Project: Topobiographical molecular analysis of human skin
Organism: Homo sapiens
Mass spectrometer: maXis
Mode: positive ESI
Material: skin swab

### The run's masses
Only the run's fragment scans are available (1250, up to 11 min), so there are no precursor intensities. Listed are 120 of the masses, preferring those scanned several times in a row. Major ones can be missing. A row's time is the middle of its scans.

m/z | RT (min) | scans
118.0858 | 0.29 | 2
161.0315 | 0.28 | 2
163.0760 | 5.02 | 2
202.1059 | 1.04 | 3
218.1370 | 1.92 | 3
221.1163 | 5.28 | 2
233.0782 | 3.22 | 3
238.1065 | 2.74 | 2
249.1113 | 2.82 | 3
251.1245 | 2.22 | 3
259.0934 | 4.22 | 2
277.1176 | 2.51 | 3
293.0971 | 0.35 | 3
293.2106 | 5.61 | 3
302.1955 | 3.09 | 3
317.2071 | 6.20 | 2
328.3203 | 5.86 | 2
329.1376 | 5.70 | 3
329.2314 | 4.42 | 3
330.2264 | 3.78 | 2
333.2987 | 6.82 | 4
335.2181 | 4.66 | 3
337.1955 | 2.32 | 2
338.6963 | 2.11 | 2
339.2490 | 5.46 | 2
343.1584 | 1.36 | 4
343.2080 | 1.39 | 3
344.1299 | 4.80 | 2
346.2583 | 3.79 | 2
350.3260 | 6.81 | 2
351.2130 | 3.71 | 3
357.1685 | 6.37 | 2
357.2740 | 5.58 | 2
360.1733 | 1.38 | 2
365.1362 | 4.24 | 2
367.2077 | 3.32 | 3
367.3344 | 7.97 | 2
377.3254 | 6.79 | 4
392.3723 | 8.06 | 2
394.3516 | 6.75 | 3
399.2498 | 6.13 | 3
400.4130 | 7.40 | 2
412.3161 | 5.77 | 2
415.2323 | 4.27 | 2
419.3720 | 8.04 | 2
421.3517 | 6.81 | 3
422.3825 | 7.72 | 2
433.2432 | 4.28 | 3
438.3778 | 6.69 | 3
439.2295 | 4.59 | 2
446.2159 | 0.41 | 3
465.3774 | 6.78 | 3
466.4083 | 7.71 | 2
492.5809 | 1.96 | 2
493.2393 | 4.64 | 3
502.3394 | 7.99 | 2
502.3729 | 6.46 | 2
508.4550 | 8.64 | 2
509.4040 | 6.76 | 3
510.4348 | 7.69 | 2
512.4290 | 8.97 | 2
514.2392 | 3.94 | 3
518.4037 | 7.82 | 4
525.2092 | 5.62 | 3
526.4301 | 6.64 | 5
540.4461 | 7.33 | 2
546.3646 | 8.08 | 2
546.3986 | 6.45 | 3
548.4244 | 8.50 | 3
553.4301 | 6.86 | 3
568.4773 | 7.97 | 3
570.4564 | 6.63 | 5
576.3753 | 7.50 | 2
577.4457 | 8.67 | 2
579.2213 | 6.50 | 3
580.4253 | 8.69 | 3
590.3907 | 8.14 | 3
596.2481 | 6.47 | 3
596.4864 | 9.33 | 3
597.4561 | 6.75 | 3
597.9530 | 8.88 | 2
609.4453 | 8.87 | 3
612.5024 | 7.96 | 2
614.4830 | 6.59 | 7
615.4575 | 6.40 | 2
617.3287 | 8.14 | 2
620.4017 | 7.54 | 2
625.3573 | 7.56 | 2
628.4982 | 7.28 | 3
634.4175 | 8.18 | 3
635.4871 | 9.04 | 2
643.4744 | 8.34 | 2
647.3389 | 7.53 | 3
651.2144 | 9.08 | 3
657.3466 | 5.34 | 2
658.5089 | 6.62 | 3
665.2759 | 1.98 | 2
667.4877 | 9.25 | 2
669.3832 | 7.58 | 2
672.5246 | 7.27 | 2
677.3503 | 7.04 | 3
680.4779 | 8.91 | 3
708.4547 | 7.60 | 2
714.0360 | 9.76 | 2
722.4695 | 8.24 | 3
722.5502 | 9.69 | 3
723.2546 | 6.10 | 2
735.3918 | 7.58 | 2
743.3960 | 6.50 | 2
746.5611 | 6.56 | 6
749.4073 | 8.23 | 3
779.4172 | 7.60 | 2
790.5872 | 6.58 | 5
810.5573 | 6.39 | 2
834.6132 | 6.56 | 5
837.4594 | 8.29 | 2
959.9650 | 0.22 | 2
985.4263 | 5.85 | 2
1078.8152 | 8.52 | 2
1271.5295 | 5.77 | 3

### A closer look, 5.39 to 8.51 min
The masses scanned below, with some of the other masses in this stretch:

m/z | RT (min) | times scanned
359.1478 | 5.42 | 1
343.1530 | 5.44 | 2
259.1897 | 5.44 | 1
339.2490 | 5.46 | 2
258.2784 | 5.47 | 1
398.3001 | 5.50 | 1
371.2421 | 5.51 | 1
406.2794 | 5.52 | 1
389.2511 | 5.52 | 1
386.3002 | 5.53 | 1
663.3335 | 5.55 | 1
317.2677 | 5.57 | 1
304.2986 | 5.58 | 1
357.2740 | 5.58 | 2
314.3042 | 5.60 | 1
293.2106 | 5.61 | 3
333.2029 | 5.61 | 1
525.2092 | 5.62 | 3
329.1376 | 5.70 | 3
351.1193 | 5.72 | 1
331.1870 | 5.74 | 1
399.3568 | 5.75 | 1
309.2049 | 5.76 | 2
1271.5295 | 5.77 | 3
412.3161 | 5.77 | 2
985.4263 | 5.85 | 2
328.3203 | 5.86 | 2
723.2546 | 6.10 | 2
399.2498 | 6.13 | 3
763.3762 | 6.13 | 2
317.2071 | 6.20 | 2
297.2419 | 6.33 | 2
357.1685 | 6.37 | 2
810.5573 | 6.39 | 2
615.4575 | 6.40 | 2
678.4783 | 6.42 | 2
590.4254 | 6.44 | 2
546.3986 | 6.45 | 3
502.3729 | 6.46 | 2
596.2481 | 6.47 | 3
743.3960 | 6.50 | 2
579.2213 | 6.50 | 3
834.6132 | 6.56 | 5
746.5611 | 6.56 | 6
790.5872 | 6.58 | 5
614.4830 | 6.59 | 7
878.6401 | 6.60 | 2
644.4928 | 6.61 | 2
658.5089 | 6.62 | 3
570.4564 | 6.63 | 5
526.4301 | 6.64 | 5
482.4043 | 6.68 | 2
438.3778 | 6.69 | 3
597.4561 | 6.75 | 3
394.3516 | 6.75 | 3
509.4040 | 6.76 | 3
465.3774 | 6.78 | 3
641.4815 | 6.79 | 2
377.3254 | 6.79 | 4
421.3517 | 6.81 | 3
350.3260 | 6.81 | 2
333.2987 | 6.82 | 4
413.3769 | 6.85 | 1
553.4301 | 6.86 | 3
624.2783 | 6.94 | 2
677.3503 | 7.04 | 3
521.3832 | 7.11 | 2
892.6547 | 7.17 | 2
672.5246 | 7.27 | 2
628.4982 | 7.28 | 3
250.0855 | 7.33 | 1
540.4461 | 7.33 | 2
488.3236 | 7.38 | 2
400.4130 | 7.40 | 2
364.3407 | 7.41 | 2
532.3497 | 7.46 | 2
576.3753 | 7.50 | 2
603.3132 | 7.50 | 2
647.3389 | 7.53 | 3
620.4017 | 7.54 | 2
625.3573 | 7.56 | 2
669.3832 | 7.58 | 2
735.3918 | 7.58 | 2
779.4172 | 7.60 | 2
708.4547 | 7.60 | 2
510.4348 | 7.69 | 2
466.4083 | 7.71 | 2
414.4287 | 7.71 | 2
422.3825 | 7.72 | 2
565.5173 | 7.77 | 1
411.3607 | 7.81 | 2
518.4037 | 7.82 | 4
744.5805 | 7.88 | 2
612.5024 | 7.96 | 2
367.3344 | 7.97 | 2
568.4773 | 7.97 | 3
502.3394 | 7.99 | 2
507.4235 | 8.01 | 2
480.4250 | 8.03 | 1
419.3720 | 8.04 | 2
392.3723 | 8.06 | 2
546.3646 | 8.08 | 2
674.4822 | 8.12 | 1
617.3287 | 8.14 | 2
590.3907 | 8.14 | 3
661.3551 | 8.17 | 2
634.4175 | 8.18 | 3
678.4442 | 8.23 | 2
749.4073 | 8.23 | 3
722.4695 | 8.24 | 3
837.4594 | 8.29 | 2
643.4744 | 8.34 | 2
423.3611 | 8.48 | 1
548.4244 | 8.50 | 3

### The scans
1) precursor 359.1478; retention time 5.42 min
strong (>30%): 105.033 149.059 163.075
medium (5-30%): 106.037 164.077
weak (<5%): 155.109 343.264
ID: Ion C20H23O6+, likely [M+H]+ of C20H22O6; structure open. Class: Benzene and substituted derivatives.
Assigned peaks: m/z 163.075 C10H11O2+; m/z 149.059 C9H9O2+; m/z 105.033 C7H5O+

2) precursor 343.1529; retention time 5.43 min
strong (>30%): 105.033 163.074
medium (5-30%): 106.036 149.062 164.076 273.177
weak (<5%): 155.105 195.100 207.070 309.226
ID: [M+H]+ of C20H22O5; a weak lead is Di(propylene glycol) dibenzoate, CC(COCC(C)OC(=O)c1ccccc1)OC(=O)c1ccccc1 or something close to it.
Assigned peaks: m/z 195.100 C11H15O3+; m/z 163.074 C10H11O2+; m/z 155.105 C9H15O2+; m/z 105.033 C7H5O+
Possible structures for C20H22O5 [M+H]+ (probability): 43% Di(propylene glycol) dibenzoate, CC(COCC(C)OC(=O)c1ccccc1)OC(=O)c1ccccc1; 18% 2-(2-benzoyloxypropoxy)propyl benzoate, CC(COC(=O)c1ccccc1)OCC(C)OC(=O)c1ccccc1; 9% 3-(3-benzoyloxypropoxy)propyl benzoate, O=C(OCCCOCCCOC(=O)c1ccccc1)c1ccccc1; 30% not listed

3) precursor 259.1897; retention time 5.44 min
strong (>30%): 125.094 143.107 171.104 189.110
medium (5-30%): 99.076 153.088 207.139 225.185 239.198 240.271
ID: Best ion formula, uncertain: C14H27O4+. A better scan would help confirm this.

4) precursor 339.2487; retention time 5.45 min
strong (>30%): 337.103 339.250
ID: Best ion formula, uncertain: C18H36NaO4+. A better scan would help confirm this. Some main peaks are unassigned, so the spectrum may be mixed.

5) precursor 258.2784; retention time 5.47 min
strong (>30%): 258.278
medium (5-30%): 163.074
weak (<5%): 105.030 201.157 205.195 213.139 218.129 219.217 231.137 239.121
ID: Best ion formula, uncertain: C16H36NO+. A better scan would help confirm this.

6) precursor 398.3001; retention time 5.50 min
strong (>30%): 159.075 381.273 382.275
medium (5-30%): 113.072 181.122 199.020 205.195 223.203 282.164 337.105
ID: Best ion formula, uncertain: C21H40N3O4+.
Assigned peaks: m/z 381.273 C21H37N2O4+; m/z 223.203 C15H27O+; m/z 205.195 C15H25+; m/z 181.122 C11H17O2+; m/z 159.075 C6H11N2O3+

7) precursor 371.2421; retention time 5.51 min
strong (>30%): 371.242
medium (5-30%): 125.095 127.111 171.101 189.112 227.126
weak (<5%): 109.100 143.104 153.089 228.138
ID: Best ion formula, uncertain: C20H35O6+. A better scan would help confirm this.
Assigned peaks: m/z 371.242 C20H35O6+ precursor; m/z 227.126 C12H19O4+; m/z 189.112 C9H17O4+; m/z 171.101 C9H15O3+; m/z 153.089 C9H13O2+; m/z 143.104 C8H15O2+; m/z 127.111 C8H15O+; m/z 125.095 C8H13O+; m/z 109.100 C8H13+

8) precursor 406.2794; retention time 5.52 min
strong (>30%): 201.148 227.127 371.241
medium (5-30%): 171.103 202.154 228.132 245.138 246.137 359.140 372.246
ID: Best ion formula, uncertain: C20H40NO7+.
Assigned peaks: m/z 371.241 C20H35O6+; m/z 245.138 C12H21O5+; m/z 201.148 C11H21O3+

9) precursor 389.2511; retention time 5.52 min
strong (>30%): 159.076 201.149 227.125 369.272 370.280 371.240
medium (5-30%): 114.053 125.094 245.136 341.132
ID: The ion is C20H37O7+. A better scan would help confirm this. Some main peaks are unassigned, so the spectrum may be mixed.

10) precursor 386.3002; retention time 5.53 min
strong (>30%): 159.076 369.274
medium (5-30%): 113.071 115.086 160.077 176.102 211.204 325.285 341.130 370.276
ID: Ion C20H40N3O4+, likely [M+H]+ of C20H39N3O4; structure open. A better scan would help confirm this.
Assigned peaks: m/z 369.274 C20H37N2O4+; m/z 325.285 C19H37N2O2+; m/z 211.204 C14H27O+; m/z 176.102 C6H14N3O3+; m/z 159.076 C6H11N2O3+; m/z 115.086 C5H11N2O+; m/z 113.071 C5H9N2O+

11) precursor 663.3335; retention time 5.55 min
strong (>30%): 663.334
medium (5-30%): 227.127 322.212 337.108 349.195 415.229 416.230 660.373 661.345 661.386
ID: Ion C33H52NaO12+, likely [M+Na]+ of C33H52O12; structure open. Another ion of the same compound would help confirm this.

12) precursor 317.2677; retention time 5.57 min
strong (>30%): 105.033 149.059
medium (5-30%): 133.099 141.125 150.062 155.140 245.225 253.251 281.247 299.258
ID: Best ion formula, uncertain: C18H37O4+.

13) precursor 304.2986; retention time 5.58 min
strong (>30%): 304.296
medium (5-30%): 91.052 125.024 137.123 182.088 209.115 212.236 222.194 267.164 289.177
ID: [M]+ of C21H38N; a weak lead is Benzododecinium, CCCCCCCCCCCC[N+](C)(C)Cc1ccccc1 or something close to it.

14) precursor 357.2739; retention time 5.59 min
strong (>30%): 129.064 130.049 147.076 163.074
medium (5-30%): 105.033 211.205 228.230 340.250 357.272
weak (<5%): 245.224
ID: [M+H]+ of C19H36N2O4; probably Gln-C14:0, CCCCCCCCCCCCCC(=O)NC(CCC(N)=O)C(=O)O or a near isomer. Class: Carboxylic acids and derivatives.
Assigned peaks: m/z 357.272 C19H37N2O4+ precursor; m/z 340.250 C19H34NO4+; m/z 228.230 C14H30NO+; m/z 211.205 C14H27O+; m/z 163.074 C10H11O2+; m/z 147.076 C5H11N2O3+; m/z 130.049 C5H8NO3+; m/z 129.064 C5H9N2O2+; m/z 105.033 C7H5O+
Possible structures for C19H36N2O4 [M+H]+ (probability): 42% Gln-C14:0, CCCCCCCCCCCCCC(=O)NC(CCC(N)=O)C(=O)O; 58% not listed

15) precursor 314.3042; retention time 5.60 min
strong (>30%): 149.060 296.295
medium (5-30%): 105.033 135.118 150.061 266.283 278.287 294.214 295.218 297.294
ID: The ion is C19H40NO2+.

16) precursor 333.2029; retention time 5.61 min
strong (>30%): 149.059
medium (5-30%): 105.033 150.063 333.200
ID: Best ion formula, uncertain: C20H29O4+. A better scan would help confirm this.
Assigned peaks: m/z 149.059 C9H9O2+; m/z 105.033 C7H5O+

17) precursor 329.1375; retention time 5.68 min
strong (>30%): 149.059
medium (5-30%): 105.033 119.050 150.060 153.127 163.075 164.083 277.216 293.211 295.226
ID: Ion C19H21O5+, likely [M+H]+ of C19H20O5; structure open.
Assigned peaks: m/z 163.075 C10H11O2+; m/z 149.059 C9H9O2+; m/z 119.050 C8H7O+; m/z 105.033 C7H5O+

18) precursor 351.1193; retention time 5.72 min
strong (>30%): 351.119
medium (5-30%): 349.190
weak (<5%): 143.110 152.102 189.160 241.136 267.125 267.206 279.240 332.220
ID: Comes out with scan 17, and together they fit one molecule, C19H20O5, as [M+H]+ there and [M+Na]+ here. The ion is then C19H20NaO5+.

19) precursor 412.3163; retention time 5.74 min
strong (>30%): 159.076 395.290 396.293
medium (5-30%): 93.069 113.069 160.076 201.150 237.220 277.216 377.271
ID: The ion is C22H42N3O4+.
Assigned peaks: m/z 395.290 C22H39N2O4+; m/z 277.216 C18H29O2+; m/z 237.220 C16H29O+; m/z 160.076 C10H10NO+; m/z 159.076 C6H11N2O3+; m/z 113.069 C5H9N2O+; m/z 93.069 C7H9+

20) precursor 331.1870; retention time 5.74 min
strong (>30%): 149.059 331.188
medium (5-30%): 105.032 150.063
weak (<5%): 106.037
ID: [M+Na]+ of C18H28O4; best candidate, uncertain: 2-(2-heptoxyethoxy)ethyl benzoate, CCCCCCCOCCOCCOC(=O)c1ccccc1.
Assigned peaks: m/z 331.188 C18H28NaO4+ precursor; m/z 149.059 C9H9O2+; m/z 105.032 C7H5O+
Possible structures for C18H28O4 [M+Na]+ (probability): 54% 2-(2-heptoxyethoxy)ethyl benzoate, CCCCCCCOCCOCCOC(=O)c1ccccc1; 46% not listed

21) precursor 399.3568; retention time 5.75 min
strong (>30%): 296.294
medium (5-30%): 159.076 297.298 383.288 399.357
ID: [M+H]+ of C23H46N2O3; probably pendecamaine, CCCCCCCCCCCCCCCC(=O)NCCC[N+](C)(C)CC(=O)[O-] or a near isomer.
Assigned peaks: m/z 399.357 C23H47N2O3+ precursor; m/z 296.294 C19H38NO+; m/z 159.076 C6H11N2O3+

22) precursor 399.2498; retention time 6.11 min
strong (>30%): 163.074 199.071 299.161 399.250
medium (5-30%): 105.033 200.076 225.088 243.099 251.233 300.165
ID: Ion C18H40O7P+, likely [M+H]+ of C18H39O7P; structure open. Class: Organic phosphoric acids and derivatives.
Assigned peaks: m/z 399.250 C18H40O7P+ precursor; m/z 299.161 C12H28O6P+; m/z 251.233 C17H31O+; m/z 243.099 C8H20O6P+; m/z 225.088 C8H18O5P+; m/z 199.071 C6H16O5P+; m/z 163.074 C10H11O2+; m/z 105.033 C7H5O+
Possible structures for C18H39O7P [M+H]+ (probability): 40% Tri(butoxyethyl)phosphate, CCCCOC(C)OP(=O)(OC(C)OCCCC)OC(C)OCCCC; 8% tris[1-(2-methylpropoxy)ethyl] phosphate, CC(C)COC(C)OP(=O)(OC(C)OCC(C)C)OC(C)OCC(C)C; 52% not listed

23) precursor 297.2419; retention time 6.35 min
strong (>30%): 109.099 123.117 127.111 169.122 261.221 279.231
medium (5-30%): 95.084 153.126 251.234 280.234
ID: The ion is C18H33O3+.
Assigned peaks: m/z 279.231 C18H31O2+; m/z 261.221 C18H29O+; m/z 251.234 C17H31O+; m/z 169.122 C10H17O2+; m/z 153.126 C10H17O+; m/z 127.111 C8H15O+; m/z 123.117 C9H15+; m/z 109.099 C8H13+; m/z 95.084 C7H11+

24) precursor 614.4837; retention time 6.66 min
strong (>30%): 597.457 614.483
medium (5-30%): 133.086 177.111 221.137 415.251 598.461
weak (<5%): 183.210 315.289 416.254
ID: Ion C31H68NO10+, likely [M+NH4]+ of C31H64O10; structure open. Class: Organooxygen compounds.
Assigned peaks: m/z 614.483 C31H68NO10+ precursor; m/z 597.457 C31H65O10+; m/z 415.251 C18H39O10+; m/z 315.289 C19H39O3+; m/z 221.137 C10H21O5+; m/z 183.210 C13H27+; m/z 177.111 C8H17O4+; m/z 133.086 C6H13O3+

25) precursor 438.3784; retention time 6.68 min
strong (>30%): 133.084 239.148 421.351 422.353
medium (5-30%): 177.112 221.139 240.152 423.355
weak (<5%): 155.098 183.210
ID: Ion C23H52NO6+, likely [M+NH4]+ of C23H48O6; structure open. Class: Organooxygen compounds.
Assigned peaks: m/z 421.351 C23H49O6+; m/z 239.148 C10H23O6+; m/z 183.210 C13H27+
Possible structures for C23H48O6 [M+NH4]+ (probability): 37% 2-[2-[2-[2-(2-tridecoxyethoxy)ethoxy]ethoxy]ethoxy]ethanol, CCCCCCCCCCCCCOCCOCCOCCOCCOCCO; 3% CCCCCCCCCCC(C)COCCOCCOCCOCCOCCO (in silico); 60% not listed

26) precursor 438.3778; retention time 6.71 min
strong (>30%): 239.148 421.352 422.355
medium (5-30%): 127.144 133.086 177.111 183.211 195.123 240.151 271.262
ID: Ion C23H52NO6+, likely [M+NH4]+ of C23H48O6; structure open. Class: Organooxygen compounds.
Assigned peaks: m/z 421.352 C23H49O6+; m/z 239.148 C10H23O6+; m/z 195.123 C8H19O5+; m/z 183.211 C13H27+
Possible structures for C23H48O6 [M+NH4]+ (probability): 37% 2-[2-[2-[2-(2-tridecoxyethoxy)ethoxy]ethoxy]ethoxy]ethanol, CCCCCCCCCCCCCOCCOCCOCCOCCOCCO; 3% CCCCCCCCCCC(C)COCCOCCOCCOCCOCCO (in silico); 60% not listed

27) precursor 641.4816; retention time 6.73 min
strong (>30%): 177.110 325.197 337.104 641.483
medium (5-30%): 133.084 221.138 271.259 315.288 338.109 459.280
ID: Ion C33H69O11+, likely [M+H]+ of C33H68O11; structure open. Class: Organooxygen compounds.
Assigned peaks: m/z 641.483 C33H69O11+ precursor; m/z 459.280 C20H43O11+; m/z 315.288 C19H39O3+; m/z 271.259 C17H35O2+; m/z 221.138 C10H21O5+; m/z 177.110 C8H17O4+; m/z 133.084 C6H13O3+
Possible structures for C33H68O11 [M+H]+ (probability): 23% C13-Alcohol-10-ethoxylate, CCCCCCCCCCCCCOCCOCCOCCOCCOCCOCCOCCOCCOCCOCCO; 7% CC(C)CCCCCCCCCCOCCOCCOCCOCCOCCOCCOCCOCCOCCOCCO; 70% not listed

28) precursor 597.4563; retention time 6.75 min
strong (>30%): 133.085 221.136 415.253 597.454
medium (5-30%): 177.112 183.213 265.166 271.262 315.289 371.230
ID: Ion C31H65O10+, likely [M+H]+ of C31H64O10; structure open. Class: Organooxygen compounds.
Assigned peaks: m/z 597.454 C31H65O10+ precursor; m/z 415.253 C18H39O10+; m/z 315.289 C19H39O3+; m/z 271.262 C17H35O2+; m/z 265.166 C12H25O6+; m/z 221.136 C10H21O5+; m/z 177.112 C8H17O4+; m/z 133.085 C6H13O3+
Possible structures for C31H64O10 [M+H]+ (probability): 16% CCCCCCCCCCCCCOCCOCCOCCOCCOCCOCCOCCOCCOCCO; 5% CC(C)CCCCCCCCCCOCCOCCOCCOCCOCCOCCOCCOCCOCCO; 79% not listed

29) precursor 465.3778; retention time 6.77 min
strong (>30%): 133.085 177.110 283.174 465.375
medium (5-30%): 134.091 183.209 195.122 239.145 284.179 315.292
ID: Ion C25H53O7+, likely [M+H]+ of C25H52O7; structure open. Class: Organooxygen compounds.
Assigned peaks: m/z 465.375 C25H53O7+ precursor; m/z 283.174 C12H27O7+; m/z 239.145 C10H23O6+; m/z 195.122 C8H19O5+; m/z 183.209 C13H27+
Possible structures for C25H52O7 [M+H]+ (probability): 21% CCCCCCCCCCCCCOCCOCCOCCOCCOCCOCCO; 12% CC(C)CCCCCCCCCCOCCOCCOCCOCCOCCOCCO; 67% not listed

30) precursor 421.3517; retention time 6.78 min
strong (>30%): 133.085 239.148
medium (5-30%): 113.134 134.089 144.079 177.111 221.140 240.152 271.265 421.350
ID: Ion C23H49O6+, likely [M+H]+ of C23H48O6; structure open.
Assigned peaks: m/z 421.350 C23H49O6+ precursor; m/z 239.148 C10H23O6+
Possible structures for C23H48O6 [M+H]+ (probability): 15% 2-[2-[2-[2-(2-tridecoxyethoxy)ethoxy]ethoxy]ethoxy]ethanol, CCCCCCCCCCCCCOCCOCCOCCOCCOCCO; 4% CC(C)CCCCCCCCCCOCCOCCOCCOCCOCCO; 81% not listed

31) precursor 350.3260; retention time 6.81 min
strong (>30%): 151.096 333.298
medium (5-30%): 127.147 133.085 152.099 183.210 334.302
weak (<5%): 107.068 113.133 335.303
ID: Ion C19H44NO4+, likely [M+NH4]+ of C19H40O4; structure open.
Assigned peaks: m/z 333.298 C19H41O4+; m/z 183.210 C13H27+; m/z 151.096 C6H15O4+; m/z 127.147 C9H19+; m/z 113.133 C8H17+; m/z 107.068 C4H11O3+
Possible structures for C19H40O4 [M+NH4]+ (probability): 10% 2-[2-(2-tridecoxyethoxy)ethoxy]ethanol, CCCCCCCCCCCCCOCCOCCOCCO; 4% 2-[2-[2-(11-methyldodecoxy)ethoxy]ethoxy]ethanol, CC(C)CCCCCCCCCCOCCOCCOCCO; 86% not listed

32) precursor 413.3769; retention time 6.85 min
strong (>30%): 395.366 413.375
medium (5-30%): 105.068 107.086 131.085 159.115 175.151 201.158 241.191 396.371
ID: The ion is C29H49O+.
Assigned peaks: m/z 413.375 C29H49O+ precursor; m/z 395.366 C29H47+; m/z 159.115 C12H15+; m/z 131.085 C10H11+; m/z 107.086 C8H11+; m/z 105.068 C8H9+
Possible structures for C29H48O [M+H]+ (probability): 19% C=CCC(C)CCCC(C)C1CCC2C3=C(CCC21C)C1(C)CCC(O)CC1CC3; 7% CC=C(CCC(C)C1CCC2C3CC(O)C45CC4CCC5(C)C3CCC12C)C(C)C; 5% CC(C)CCCC(C)C1CCC2C3=CC=C4CCC(O)CCC4(C)C(CCC21C)C3; 69% not listed

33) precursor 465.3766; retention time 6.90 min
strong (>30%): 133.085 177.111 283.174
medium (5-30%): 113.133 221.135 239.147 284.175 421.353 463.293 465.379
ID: Ion C25H53O7+, likely [M+H]+ of C25H52O7; structure open. Class: Organooxygen compounds.
Assigned peaks: m/z 465.379 C25H53O7+ precursor; m/z 421.353 C23H49O6+; m/z 283.174 C12H27O7+; m/z 239.147 C10H23O6+; m/z 221.135 C10H21O5+; m/z 113.133 C8H17+
Possible structures for C25H52O7 [M+H]+ (probability): 21% CCCCCCCCCCCCCOCCOCCOCCOCCOCCOCCO; 12% CC(C)CCCCCCCCCCOCCOCCOCCOCCOCCOCCO; 67% not listed

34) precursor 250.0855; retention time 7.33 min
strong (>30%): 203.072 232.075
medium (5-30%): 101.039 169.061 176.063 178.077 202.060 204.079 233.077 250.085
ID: Ion C16H12NO2+, likely [M+H]+ of C16H11NO2; structure open.
Assigned peaks: m/z 250.085 C16H12NO2+ precursor; m/z 232.075 C16H10NO+; m/z 204.079 C15H10N+; m/z 101.039 C8H5+
Possible structures for C16H11NO2 [M+H]+ (probability): 18% 2-Cyano-3,3-diphenylacrylic acid, N#CC(C(=O)O)=C(c1ccccc1)c1ccccc1; 4% O=C1C(=CNc2ccccc2)C(=O)c2ccccc21 (in silico); 78% not listed

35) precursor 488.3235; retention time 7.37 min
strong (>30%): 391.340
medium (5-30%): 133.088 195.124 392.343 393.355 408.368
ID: The ion is C22H50NO8S+.
Assigned peaks: m/z 391.340 C22H47O5+

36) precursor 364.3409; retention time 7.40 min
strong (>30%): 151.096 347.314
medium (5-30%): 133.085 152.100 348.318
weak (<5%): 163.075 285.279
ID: Ion C20H46NO4+, likely [M+NH4]+ of C20H42O4; structure open. Class: Organooxygen compounds.
Assigned peaks: m/z 347.314 C20H43O4+; m/z 285.279 C18H37O2+; m/z 151.096 C6H15O4+
Possible structures for C20H42O4 [M+NH4]+ (probability): 47% 2-[2-(2-tetradecoxyethoxy)ethoxy]ethanol, CCCCCCCCCCCCCCOCCOCCOCCO; 53% not listed

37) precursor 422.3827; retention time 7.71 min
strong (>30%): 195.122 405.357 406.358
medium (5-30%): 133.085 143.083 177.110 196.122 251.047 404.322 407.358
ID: Ion C23H52NO5+, likely [M+NH4]+ of C23H48O5; structure open. Class: Organooxygen compounds.
Assigned peaks: m/z 405.357 C23H49O5+; m/z 195.122 C8H19O5+
Possible structures for C23H48O5 [M+NH4]+ (probability): 46% 2-[2-[2-(2-pentadecoxyethoxy)ethoxy]ethoxy]ethanol, CCCCCCCCCCCCCCCOCCOCCOCCOCCO; 3% CC(C)CCCC(C)CCCC(C)CCOCCOCCOCCOCCO; 51% not listed

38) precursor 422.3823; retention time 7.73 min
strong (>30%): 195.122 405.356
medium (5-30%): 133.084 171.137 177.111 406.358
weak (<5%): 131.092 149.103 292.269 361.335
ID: Ion C23H52NO5+, likely [M+NH4]+ of C23H48O5; structure open. Class: Organooxygen compounds.
Assigned peaks: m/z 405.356 C23H49O5+; m/z 195.122 C8H19O5+; m/z 171.137 C10H19O2+
Possible structures for C23H48O5 [M+NH4]+ (probability): 46% 2-[2-[2-(2-pentadecoxyethoxy)ethoxy]ethoxy]ethanol, CCCCCCCCCCCCCCCOCCOCCOCCOCCO; 3% CC(C)CCCC(C)CCCC(C)CCOCCOCCOCCOCCO; 51% not listed

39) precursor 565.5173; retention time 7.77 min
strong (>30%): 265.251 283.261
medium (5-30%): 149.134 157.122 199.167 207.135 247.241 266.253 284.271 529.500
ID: The ion is C36H69O4+. Class: Fatty Acyls.
Assigned peaks: m/z 529.500 C36H65O2+; m/z 283.261 C18H35O2+; m/z 265.251 C18H33O+; m/z 247.241 C18H31+; m/z 207.135 C13H19O2+; m/z 199.167 C12H23O2+; m/z 157.122 C9H17O2+

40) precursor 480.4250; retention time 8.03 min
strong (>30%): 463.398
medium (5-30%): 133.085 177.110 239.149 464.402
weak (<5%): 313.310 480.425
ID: Ion C26H58NO6+, likely [M+NH4]+ of C26H54O6; structure open. Class: Organooxygen compounds.
Assigned peaks: m/z 480.425 C26H58NO6+ precursor; m/z 463.398 C26H55O6+; m/z 239.149 C10H23O6+
Possible structures for C26H54O6 [M+NH4]+ (probability): 46% 2-[2-[2-[2-(2-hexadecoxyethoxy)ethoxy]ethoxy]ethoxy]ethanol, CCCCCCCCCCCCCCCCOCCOCCOCCOCCOCCO; 54% not listed

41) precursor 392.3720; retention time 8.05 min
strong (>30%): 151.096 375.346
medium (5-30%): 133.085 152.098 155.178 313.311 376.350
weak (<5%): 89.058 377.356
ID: Ion C22H50NO4+, likely [M+NH4]+ of C22H46O4; structure open.
Assigned peaks: m/z 375.346 C22H47O4+; m/z 313.311 C20H41O2+; m/z 155.178 C11H23+; m/z 151.096 C6H15O4+
Possible structures for C22H46O4 [M+NH4]+ (probability): 29% 2-[2-(2-hexadecoxyethoxy)ethoxy]ethanol, CCCCCCCCCCCCCCCCOCCOCCOCCO; 12% 2-[2-[2-(2-hexyldecoxy)ethoxy]ethoxy]ethanol, CCCCCCCCC(CCCCCC)COCCOCCOCCO; 59% not listed

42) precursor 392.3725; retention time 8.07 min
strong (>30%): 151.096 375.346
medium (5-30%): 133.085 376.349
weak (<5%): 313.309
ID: Ion C22H50NO4+, likely [M+NH4]+ of C22H46O4; structure open.
Assigned peaks: m/z 375.346 C22H47O4+; m/z 313.309 C20H41O2+; m/z 151.096 C6H15O4+
Possible structures for C22H46O4 [M+NH4]+ (probability): 29% 2-[2-(2-hexadecoxyethoxy)ethoxy]ethanol, CCCCCCCCCCCCCCCCOCCOCCOCCO; 12% 2-[2-[2-(2-hexyldecoxy)ethoxy]ethoxy]ethanol, CCCCCCCCC(CCCCCC)COCCOCCOCCO; 59% not listed

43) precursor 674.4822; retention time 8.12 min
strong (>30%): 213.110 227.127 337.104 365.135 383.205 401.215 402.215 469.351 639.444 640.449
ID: The ion is C36H68NO10+. Class: Glycerolipids.
Assigned peaks: m/z 639.444 C36H63O9+; m/z 469.351 C27H49O6+; m/z 402.215 C19H32NO8+; m/z 401.215 C20H33O8+; m/z 227.127 C12H19O4+; m/z 213.110 C11H17O4+

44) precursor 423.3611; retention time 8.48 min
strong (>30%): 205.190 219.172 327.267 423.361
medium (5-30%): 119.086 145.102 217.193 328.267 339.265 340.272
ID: The ion is C30H47O+.
Assigned peaks: m/z 423.361 C30H47O+ precursor; m/z 339.265 C24H35O+; m/z 327.267 C23H35O+; m/z 219.172 C15H23O+; m/z 217.193 C16H25+; m/z 145.102 C11H13+; m/z 119.086 C9H11+

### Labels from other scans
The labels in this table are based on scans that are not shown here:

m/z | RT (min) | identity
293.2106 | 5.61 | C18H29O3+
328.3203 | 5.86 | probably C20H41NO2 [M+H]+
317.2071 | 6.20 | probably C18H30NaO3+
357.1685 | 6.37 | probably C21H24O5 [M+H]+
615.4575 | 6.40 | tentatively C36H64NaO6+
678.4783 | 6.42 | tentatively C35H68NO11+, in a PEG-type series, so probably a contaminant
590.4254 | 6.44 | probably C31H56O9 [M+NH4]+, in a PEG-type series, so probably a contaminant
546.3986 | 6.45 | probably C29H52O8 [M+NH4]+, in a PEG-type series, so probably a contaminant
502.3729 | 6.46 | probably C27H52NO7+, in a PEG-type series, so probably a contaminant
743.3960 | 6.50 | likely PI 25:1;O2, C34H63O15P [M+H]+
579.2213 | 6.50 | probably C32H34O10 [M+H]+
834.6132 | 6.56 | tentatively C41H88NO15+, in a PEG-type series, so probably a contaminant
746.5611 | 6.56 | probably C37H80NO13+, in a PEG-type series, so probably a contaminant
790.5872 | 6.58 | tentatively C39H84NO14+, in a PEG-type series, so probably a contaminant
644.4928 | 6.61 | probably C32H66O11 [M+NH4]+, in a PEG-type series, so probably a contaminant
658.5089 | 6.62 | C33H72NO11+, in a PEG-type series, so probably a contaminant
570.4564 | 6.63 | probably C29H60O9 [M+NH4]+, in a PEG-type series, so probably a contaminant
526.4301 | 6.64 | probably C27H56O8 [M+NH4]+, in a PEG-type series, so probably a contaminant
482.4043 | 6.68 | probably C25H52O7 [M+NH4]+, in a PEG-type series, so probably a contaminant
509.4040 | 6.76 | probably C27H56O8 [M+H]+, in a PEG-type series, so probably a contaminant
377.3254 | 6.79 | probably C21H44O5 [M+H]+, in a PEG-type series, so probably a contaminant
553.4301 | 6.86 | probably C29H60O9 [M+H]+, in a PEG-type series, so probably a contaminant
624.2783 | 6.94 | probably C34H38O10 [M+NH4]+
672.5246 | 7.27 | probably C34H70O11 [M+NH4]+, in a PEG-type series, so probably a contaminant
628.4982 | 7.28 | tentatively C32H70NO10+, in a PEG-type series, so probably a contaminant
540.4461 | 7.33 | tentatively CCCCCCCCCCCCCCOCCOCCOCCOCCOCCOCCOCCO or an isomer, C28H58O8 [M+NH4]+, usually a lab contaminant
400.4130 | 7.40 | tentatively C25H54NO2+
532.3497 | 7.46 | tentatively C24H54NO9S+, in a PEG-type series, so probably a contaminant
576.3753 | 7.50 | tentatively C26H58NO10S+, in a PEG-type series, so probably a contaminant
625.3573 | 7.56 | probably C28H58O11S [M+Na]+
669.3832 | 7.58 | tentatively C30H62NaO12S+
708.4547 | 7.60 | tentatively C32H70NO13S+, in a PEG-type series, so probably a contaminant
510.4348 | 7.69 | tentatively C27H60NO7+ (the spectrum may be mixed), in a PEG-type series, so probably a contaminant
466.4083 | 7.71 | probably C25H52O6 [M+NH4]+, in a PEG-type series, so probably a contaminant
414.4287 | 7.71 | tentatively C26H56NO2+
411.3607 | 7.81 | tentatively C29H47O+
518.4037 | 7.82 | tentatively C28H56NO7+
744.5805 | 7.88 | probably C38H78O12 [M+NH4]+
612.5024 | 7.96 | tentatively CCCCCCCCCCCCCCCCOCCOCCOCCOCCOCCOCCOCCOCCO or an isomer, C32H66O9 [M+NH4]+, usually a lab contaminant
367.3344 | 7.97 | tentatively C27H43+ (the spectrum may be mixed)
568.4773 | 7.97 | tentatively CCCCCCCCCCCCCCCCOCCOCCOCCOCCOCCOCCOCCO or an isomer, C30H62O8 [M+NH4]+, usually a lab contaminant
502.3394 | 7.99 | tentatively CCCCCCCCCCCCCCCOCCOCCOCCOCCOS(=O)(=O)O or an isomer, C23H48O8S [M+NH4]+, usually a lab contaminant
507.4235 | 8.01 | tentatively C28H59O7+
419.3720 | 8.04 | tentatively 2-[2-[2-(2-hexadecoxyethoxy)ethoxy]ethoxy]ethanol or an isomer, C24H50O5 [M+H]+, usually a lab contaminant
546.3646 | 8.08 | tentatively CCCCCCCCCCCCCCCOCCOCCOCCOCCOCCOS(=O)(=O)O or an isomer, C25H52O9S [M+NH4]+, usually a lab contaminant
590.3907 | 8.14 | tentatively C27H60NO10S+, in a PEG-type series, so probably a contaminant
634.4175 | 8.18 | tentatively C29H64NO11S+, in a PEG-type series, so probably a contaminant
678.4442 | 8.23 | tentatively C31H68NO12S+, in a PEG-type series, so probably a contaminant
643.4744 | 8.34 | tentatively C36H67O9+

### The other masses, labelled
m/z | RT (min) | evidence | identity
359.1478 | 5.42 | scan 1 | probably C20H22O6 [M+H]+
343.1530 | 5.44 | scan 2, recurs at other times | tentatively Di(propylene glycol) dibenzoate or an isomer, C20H22O5 [M+H]+, usually a lab contaminant (perhaps background, or a peak's tail)
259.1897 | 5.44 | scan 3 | tentatively C14H27O4+
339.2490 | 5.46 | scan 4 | tentatively C18H36NaO4+ (the spectrum may be mixed)
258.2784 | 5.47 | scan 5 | tentatively C16H36NO+
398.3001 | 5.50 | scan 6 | tentatively C21H40N3O4+
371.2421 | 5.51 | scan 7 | tentatively C20H35O6+
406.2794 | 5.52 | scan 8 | tentatively C20H40NO7+
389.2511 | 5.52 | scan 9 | probably C20H37O7+ (the spectrum may be mixed)
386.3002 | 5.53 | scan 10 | probably C20H39N3O4 [M+H]+
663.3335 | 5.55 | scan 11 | probably C33H52O12 [M+Na]+
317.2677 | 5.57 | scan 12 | tentatively C18H37O4+
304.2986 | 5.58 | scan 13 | tentatively Benzododecinium or an isomer, C21H38N [M]+, usually a lab contaminant
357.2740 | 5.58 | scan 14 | likely Gln-C14:0 or an isomer, C19H36N2O4 [M+H]+
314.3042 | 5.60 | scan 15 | probably C19H40NO2+
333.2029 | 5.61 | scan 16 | tentatively C20H29O4+
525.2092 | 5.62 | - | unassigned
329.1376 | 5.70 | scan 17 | probably C19H20O5 [M+H]+
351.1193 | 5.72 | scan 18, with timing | probably [M+Na]+ of the molecule that gives 329.1376 (C19H20O5)
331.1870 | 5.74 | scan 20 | tentatively 2-(2-heptoxyethoxy)ethyl benzoate, C18H28O4 [M+Na]+, usually a lab contaminant
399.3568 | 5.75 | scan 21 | likely pendecamaine or an isomer, C23H46N2O3 [M+H]+, usually a lab contaminant
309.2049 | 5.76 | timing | probably [M+H]+ of the molecule that gives 331.1870 (tentatively 2-(2-heptoxyethoxy)ethyl benzoate), usually a lab contaminant
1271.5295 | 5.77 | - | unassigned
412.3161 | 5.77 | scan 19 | C22H42N3O4+
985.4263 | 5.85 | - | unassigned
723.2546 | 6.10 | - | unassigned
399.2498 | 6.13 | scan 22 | probably C18H39O7P [M+H]+
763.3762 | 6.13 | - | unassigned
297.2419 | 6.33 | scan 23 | C18H33O3+
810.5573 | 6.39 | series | probably an ethoxylated polymer, one of a series with steps of C2H4O
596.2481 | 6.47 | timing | probably [M+NH4]+ of the molecule that gives 579.2213 (C32H34O10)
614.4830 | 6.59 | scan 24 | probably C31H64O10 [M+NH4]+, in a PEG-type series, so probably a contaminant
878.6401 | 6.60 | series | probably an ethoxylated polymer, one of a series with steps of C2H4O
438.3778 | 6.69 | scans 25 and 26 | probably C23H48O6 [M+NH4]+, in a PEG-type series, so probably a contaminant
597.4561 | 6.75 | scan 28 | probably C31H64O10 [M+H]+, in a PEG-type series, so probably a contaminant
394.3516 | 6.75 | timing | probably [M+NH4]+ of the molecule that gives 377.3254 (C21H44O5), in a PEG-type series, so probably a contaminant
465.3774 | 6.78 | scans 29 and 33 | probably C25H52O7 [M+H]+, in a PEG-type series, so probably a contaminant
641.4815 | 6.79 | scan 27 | probably C33H68O11 [M+H]+, in a PEG-type series, so probably a contaminant
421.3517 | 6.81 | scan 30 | probably C23H48O6 [M+H]+, in a PEG-type series, so probably a contaminant
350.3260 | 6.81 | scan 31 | probably C19H40O4 [M+NH4]+, in a PEG-type series, so probably a contaminant
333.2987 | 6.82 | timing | probably [M+H]+ of the molecule that gives 350.3260 (C19H40O4), in a PEG-type series, so probably a contaminant
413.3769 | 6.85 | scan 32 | C29H49O+
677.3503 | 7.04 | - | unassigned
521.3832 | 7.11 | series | probably an ethoxylated polymer, one of a series with steps of C2H4O
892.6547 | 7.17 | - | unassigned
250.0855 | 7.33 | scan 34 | probably C16H11NO2 [M+H]+
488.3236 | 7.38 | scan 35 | C22H50NO8S+, in a PEG-type series, so probably a contaminant
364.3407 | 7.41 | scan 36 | probably C20H42O4 [M+NH4]+, in a PEG-type series, so probably a contaminant
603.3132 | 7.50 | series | probably an ethoxylated polymer, one of a series with steps of C2H4O
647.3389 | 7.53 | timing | probably [M+2Na-H]+ of the molecule that gives 625.3573 (C28H58O11S)
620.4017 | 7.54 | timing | probably [M+NH4]+ of the molecule that gives 625.3573 (C28H58O11S)
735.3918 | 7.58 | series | probably an ethoxylated polymer, one of a series with steps of C2H4O
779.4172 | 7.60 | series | probably an ethoxylated polymer, one of a series with steps of C2H4O
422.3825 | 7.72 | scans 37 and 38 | probably C23H48O5 [M+NH4]+, in a PEG-type series, so probably a contaminant
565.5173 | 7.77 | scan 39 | C36H69O4+
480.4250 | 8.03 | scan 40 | probably C26H54O6 [M+NH4]+, in a PEG-type series, so probably a contaminant
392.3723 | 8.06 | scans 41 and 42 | probably C22H46O4 [M+NH4]+, in a PEG-type series, so probably a contaminant
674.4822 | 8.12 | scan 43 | C36H68NO10+
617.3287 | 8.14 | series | probably an ethoxylated polymer, one of a series with steps of C2H4O
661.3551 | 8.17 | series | probably an ethoxylated polymer, one of a series with steps of C2H4O
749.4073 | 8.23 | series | probably an ethoxylated polymer, one of a series with steps of C2H4O
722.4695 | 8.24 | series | probably an ethoxylated polymer, one of a series with steps of C2H4O
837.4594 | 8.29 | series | probably an ethoxylated polymer, one of a series with steps of C2H4O
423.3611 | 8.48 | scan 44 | C30H47O+
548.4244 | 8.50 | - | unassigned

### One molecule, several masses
- At 5.70 min, 2 masses probably come from one molecule, C19H20O5: 329.1376 [M+H]+ and 351.1193 [M+Na]+.
- At 5.74 min, 2 masses probably come from one molecule, tentatively 2-(2-heptoxyethoxy)ethyl benzoate (C18H28O4), usually a lab contaminant: 331.1870 [M+Na]+ and 309.2049 [M+H]+.
- At 6.50 min, 2 masses probably come from one molecule, C32H34O10: 579.2213 [M+H]+ and 596.2481 [M+NH4]+.
- At 6.79 min, 2 masses probably come from one molecule, C21H44O5, in a PEG-type series, so probably a contaminant: 377.3254 [M+H]+ and 394.3516 [M+NH4]+.
- At 6.81 min, 2 masses probably come from one molecule, C19H40O4, in a PEG-type series, so probably a contaminant: 350.3260 [M+NH4]+ and 333.2987 [M+H]+.
- At 7.56 min, 3 masses probably come from one molecule, C28H58O11S: 625.3573 [M+Na]+, 620.4017 [M+NH4]+ and 647.3389 [M+2Na-H]+.